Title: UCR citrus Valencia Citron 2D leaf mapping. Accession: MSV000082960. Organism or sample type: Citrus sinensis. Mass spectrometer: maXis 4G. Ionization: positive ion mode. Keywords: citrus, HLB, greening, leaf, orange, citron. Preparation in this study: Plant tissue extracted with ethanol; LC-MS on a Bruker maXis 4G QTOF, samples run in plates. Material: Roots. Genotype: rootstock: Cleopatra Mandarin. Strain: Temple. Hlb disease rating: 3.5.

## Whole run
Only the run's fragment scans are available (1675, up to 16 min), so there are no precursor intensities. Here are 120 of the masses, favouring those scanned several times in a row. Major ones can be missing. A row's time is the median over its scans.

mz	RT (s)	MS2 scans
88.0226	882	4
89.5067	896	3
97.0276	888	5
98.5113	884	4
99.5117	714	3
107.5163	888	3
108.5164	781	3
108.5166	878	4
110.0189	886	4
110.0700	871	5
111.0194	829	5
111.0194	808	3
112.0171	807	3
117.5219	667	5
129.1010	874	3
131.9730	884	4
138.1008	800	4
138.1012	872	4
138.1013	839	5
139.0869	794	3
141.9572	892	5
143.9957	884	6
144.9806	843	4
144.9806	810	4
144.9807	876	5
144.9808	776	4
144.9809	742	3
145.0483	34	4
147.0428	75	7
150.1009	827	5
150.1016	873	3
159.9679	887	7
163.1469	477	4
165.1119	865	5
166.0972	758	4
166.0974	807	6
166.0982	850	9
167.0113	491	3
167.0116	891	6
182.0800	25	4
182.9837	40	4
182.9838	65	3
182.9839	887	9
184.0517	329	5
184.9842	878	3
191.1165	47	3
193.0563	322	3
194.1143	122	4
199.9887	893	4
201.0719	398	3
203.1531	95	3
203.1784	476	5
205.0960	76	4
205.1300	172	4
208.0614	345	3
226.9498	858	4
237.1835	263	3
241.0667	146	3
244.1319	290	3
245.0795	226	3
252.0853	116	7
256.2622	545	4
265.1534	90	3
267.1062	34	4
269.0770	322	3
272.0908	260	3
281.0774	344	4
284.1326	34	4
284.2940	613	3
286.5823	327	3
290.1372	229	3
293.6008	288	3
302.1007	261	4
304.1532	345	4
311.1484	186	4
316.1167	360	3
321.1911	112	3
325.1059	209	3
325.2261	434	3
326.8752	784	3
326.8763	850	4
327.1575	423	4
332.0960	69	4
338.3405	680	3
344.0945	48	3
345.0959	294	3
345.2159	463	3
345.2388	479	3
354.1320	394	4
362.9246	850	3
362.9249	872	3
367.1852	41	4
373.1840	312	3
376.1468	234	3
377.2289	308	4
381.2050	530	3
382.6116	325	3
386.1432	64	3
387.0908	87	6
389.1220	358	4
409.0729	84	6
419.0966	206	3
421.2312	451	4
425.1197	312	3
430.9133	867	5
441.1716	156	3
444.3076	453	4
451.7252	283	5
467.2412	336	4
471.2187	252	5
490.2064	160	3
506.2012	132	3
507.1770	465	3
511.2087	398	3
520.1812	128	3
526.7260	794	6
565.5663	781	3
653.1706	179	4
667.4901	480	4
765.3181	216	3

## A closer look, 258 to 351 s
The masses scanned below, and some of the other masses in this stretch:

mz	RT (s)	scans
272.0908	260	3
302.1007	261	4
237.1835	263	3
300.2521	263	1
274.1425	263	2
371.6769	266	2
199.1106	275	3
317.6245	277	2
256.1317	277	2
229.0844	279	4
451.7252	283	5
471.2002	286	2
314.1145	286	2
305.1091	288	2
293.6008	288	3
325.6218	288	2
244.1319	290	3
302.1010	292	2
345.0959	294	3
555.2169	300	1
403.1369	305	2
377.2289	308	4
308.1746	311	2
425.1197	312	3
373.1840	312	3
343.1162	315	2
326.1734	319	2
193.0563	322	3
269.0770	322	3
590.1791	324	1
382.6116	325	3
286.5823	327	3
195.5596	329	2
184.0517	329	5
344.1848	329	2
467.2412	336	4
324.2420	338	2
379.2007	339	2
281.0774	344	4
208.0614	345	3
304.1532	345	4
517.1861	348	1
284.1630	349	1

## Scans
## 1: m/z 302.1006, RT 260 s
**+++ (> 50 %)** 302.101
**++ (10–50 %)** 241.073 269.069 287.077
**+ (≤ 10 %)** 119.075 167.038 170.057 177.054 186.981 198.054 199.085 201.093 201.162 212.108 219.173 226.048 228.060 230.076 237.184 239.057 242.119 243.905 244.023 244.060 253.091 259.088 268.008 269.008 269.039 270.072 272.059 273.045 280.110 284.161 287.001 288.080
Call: Ion C16H16NO5+, likely [M+H]+ of C16H15NO5; structure open.
Structure candidates for C16H15NO5 [M+H]+, most likely first:
15% Citpressine I, COc1cc(O)c2c(=O)c3ccc(O)c(OC)c3n(C)c2c1
5% grandisine I, COc1cc(O)c2c(=O)c3ccc(OC)c(O)c3n(C)c2c1
80% something else
Peak assignments:
177.054: C10H9O3+
198.054: C12H8NO2+
226.048: C13H8NO3+
244.060: C13H10NO4+
302.101: C16H16NO5+ (precursor)

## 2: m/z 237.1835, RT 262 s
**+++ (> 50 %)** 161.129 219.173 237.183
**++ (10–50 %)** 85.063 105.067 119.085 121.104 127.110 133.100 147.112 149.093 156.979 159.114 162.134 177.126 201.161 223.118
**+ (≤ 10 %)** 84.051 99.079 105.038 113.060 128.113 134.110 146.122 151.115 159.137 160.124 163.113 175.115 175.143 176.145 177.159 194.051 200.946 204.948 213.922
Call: Composition C15H25O2+; not identified further.
Peak assignments:
85.063: C5H9O+
99.079: C6H11O+
113.060: C6H9O2+
119.085: C9H11+
127.110: C8H15O+
133.100: C10H13+
159.137: C9H19O2+
177.126: C12H17O+
201.161: C15H21+
219.173: C15H23O+
237.183: C15H25O2+ (precursor)

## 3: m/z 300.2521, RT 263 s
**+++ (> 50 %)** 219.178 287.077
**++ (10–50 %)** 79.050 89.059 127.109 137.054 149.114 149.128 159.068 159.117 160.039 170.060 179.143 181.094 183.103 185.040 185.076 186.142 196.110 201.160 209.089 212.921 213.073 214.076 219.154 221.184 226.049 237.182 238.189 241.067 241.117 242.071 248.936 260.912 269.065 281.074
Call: Small ions: 89.059 C4H9O2+. No confident formula. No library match.

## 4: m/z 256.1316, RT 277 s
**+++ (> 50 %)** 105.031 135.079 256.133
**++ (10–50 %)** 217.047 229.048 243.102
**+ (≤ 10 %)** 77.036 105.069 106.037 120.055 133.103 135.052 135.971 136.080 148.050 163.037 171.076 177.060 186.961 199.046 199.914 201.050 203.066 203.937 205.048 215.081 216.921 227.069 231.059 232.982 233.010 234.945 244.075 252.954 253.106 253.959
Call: Composition C16H18NO2+; not identified further.
Peak assignments:
105.031: C7H5O+
105.069: C8H9+
135.079: C9H11O+
256.133: C16H18NO2+ (precursor)

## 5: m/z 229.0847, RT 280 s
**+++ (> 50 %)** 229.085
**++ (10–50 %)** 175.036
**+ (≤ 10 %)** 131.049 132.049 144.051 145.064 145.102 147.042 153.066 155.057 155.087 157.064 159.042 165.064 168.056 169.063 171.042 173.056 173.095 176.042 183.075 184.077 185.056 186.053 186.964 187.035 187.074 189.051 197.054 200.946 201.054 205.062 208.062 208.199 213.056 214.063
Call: Ion C14H13O3+, likely [M+H]+ of C14H12O3; structure open.
Structure candidates for C14H12O3 [M+H]+, most likely first:
19% Seselin, CC1(C)C=Cc2c(ccc3ccc(=O)oc23)O1
11% Xanthyletin, CC1(C)C=Cc2cc3ccc(=O)oc3cc2O1
70% something else
Peak assignments:
131.049: C9H7O+
145.064: C10H9O+
147.042: C9H7O2+
157.064: C11H9O+
159.042: C10H7O2+
169.063: C12H9O+
171.042: C11H7O2+
173.095: C12H13O+
175.036: C10H7O3+
187.074: C12H11O2+
201.054: C12H9O3+
229.085: C14H13O3+ (precursor)

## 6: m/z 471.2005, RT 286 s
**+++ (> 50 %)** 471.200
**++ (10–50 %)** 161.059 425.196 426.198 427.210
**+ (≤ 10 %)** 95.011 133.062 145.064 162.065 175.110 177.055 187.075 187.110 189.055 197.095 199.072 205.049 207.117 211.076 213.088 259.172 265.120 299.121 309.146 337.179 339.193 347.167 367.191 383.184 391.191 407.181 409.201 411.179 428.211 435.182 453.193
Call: Tentative: Limonin (C26H30O8, [M+H]+), CC1(C)OC2CC(=O)OCC23C1CC(=O)C1(C)C3CCC2(C)C(c3ccoc3)OC(=O)C3OC321, or a close isomer.
Peak assignments:
95.011: C5H3O2+
145.064: C10H9O+
161.059: C10H9O2+
187.075: C12H11O2+
197.095: C14H13O+
205.049: C11H9O4+
213.088: C14H13O2+
337.179: C22H25O3+
339.193: C22H27O3+
383.184: C23H27O5+
391.191: C25H27O4+
407.181: C25H27O5+
409.201: C25H29O5+
411.179: C24H27O6+
425.196: C25H29O6+
427.210: C25H31O6+
471.200: C26H31O8+ (precursor)

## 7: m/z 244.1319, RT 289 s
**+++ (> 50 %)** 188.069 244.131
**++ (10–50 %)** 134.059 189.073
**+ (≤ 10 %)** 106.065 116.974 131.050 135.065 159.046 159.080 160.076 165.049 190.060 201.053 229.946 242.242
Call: Ion C15H18NO2+, likely [M+H]+ of C15H17NO2; structure open.
Structure candidates for C15H17NO2 [M+H]+, most likely first:
20% Cn1c(=O)c2c(c3ccccc31)OC(C)(C)CC2
80% something else
Peak assignments:
134.059: C8H8NO+
160.076: C10H10NO+
188.069: C11H10NO2+
244.131: C15H18NO2+ (precursor)

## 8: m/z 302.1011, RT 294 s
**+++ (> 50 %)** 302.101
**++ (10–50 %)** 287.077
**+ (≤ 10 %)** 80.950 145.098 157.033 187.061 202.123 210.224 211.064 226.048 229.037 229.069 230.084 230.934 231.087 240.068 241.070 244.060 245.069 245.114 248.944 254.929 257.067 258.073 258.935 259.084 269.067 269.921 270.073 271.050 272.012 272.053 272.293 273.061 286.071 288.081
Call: Ion C16H16NO5+, likely [M+H]+ of C16H15NO5; structure open.
Structure candidates for C16H15NO5 [M+H]+, most likely first:
32% Citpressine I, COc1cc(O)c2c(=O)c3ccc(O)c(OC)c3n(C)c2c1
9% grandisine I, COc1cc(O)c2c(=O)c3ccc(OC)c(O)c3n(C)c2c1
59% something else
Peak assignments:
244.060: C13H10NO4+
258.073: C14H12NO4+
272.053: C14H10NO5+
286.071: C15H12NO5+
302.101: C16H16NO5+ (precursor)

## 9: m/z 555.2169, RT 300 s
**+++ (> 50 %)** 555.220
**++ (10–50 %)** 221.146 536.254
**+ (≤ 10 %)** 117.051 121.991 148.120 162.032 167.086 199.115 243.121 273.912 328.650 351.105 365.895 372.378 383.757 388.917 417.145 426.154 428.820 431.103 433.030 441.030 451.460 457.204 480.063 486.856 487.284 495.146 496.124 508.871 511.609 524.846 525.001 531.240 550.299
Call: Tentative composition C28H36NaO10+. This ion alone may not settle the call.

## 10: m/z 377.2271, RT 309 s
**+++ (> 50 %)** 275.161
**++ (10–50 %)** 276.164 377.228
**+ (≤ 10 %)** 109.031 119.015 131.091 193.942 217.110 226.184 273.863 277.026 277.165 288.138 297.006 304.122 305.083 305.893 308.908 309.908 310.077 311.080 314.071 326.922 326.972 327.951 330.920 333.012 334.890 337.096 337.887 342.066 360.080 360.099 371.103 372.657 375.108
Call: Tentative composition C20H34NaO5+. This scan alone may not settle the call.

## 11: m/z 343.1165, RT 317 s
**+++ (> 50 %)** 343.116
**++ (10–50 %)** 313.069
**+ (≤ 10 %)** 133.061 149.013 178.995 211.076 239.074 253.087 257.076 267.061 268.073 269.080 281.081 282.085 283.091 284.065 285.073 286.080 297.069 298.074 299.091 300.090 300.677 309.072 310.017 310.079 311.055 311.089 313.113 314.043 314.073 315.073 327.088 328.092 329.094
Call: Level 3: C19H18O6 | [M+H]+ | Scutellarein tetramethyl ether or isomer | COc1ccc(-c2cc(=O)c3c(OC)c(OC)c(OC)cc3o2)cc1.
Peak assignments:
253.087: C16H13O3+
269.080: C16H13O4+
281.081: C17H13O4+
285.073: C16H13O5+
299.091: C17H15O5+
309.072: C18H13O5+
311.089: C18H15O5+
313.069: C17H13O6+
343.116: C19H19O6+ (precursor)

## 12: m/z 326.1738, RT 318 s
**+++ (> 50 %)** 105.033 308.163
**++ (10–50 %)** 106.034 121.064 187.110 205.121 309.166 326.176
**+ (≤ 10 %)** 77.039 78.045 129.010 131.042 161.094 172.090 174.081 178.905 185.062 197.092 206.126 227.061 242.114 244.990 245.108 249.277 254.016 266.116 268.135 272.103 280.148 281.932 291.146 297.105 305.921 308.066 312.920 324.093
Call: Ion C20H24NO3+, likely [M+H]+ of C20H23NO3; structure open.
Peak assignments:
77.039: C6H5+
105.033: C7H5O+
121.064: C8H9O+
161.094: C11H13O+
187.110: C13H15O+
205.121: C13H17O2+
242.114: C15H16NO2+
266.116: C17H16NO2+
308.163: C20H22NO2+
326.176: C20H24NO3+ (precursor)

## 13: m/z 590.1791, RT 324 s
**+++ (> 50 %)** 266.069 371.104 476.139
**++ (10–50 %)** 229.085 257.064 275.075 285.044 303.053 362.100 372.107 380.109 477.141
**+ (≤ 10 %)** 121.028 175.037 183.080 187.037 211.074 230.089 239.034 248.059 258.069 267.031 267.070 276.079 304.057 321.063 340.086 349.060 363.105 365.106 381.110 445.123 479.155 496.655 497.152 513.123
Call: Precursor loses C12H20O10 to 266.069. Tentative formulas, best first: C35H28NO8+, score 0.08. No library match.

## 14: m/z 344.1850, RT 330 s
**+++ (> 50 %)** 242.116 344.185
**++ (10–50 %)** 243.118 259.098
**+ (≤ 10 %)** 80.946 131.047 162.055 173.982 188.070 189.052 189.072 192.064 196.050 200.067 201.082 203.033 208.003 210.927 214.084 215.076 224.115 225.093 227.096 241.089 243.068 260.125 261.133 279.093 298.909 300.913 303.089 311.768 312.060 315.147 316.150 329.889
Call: Composition C20H26NO4+; not identified further. Likely class: Quinolines and derivatives.
Peak assignments:
188.070: C11H10NO2+
189.052: C11H9O3+
200.067: C12H10NO2+
242.116: C15H16NO2+
260.125: C15H18NO3+
344.185: C20H26NO4+ (precursor)

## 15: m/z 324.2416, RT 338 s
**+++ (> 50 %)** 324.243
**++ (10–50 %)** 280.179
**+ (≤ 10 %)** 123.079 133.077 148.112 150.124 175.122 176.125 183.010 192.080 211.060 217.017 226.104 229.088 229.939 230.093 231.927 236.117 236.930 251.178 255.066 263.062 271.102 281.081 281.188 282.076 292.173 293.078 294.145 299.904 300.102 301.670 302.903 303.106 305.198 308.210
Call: Likely 4-[4-(diethylamino)benzenecarboximidoyl]-N,N-diethylaniline, CCN(CC)c1ccc(C(=N)c2ccc(N(CC)CC)cc2)cc1 (C21H29N3, [M+H]+).

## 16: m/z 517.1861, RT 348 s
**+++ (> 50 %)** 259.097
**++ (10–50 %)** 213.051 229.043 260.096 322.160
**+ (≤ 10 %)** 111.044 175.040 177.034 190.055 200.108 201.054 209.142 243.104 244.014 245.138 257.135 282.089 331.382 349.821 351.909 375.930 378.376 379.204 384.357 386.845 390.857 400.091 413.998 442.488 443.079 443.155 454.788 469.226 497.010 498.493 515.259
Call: Tentative composition C30H29O8+.
Peak assignments:
111.044: C6H7O2+
201.054: C12H9O3+
259.097: C15H15O4+

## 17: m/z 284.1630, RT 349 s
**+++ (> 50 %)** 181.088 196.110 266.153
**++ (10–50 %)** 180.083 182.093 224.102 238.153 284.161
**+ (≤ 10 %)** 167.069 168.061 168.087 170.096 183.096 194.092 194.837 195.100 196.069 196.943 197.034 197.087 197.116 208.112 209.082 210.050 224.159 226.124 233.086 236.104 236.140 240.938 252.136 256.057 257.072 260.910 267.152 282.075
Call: Ion C18H22NO2+, likely [M+H]+ of C18H21NO2; structure open. This scan alone may not settle the call.
Peak assignments:
196.110: C14H14N+
236.140: C17H18N+
266.153: C18H20NO+
284.161: C18H22NO2+ (precursor)

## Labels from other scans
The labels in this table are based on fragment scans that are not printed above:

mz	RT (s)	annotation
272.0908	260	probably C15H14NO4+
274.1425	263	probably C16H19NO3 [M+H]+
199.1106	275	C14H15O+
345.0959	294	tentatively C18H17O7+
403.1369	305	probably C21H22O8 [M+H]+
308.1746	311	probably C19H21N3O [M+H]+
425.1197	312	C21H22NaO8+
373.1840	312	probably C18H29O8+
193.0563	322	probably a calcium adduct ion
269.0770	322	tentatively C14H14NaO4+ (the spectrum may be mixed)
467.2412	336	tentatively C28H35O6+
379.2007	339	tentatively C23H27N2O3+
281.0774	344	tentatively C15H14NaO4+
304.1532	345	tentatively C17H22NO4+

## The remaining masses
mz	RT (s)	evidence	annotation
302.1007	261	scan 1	probably C16H15NO5 [M+H]+
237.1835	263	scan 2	C15H25O2+
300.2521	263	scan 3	not assigned
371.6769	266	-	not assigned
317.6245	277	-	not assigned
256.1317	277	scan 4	C16H18NO2+
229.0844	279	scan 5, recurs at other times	probably C14H12O3 [M+H]+ (perhaps background, or a peak's tail)
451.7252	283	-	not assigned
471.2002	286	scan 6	tentatively Limonin or an isomer, C26H30O8 [M+H]+
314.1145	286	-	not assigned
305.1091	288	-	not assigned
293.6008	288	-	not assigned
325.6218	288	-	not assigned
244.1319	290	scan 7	probably C15H17NO2 [M+H]+
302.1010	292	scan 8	probably C16H15NO5 [M+H]+
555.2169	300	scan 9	tentatively C28H36NaO10+
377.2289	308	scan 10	tentatively C20H34NaO5+
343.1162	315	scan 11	tentatively Scutellarein tetramethyl ether or an isomer, C19H18O6 [M+H]+
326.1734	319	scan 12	probably C20H23NO3 [M+H]+
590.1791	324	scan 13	not assigned
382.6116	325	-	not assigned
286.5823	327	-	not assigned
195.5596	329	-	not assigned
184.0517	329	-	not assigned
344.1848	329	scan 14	C20H26NO4+
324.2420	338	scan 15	likely 4-[4-(diethylamino)benzenecarboximidoyl]-N,N-diethylaniline, C21H29N3 [M+H]+, usually a lab contaminant
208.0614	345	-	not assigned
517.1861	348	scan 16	tentatively C30H29O8+
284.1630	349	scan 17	probably C18H21NO2 [M+H]+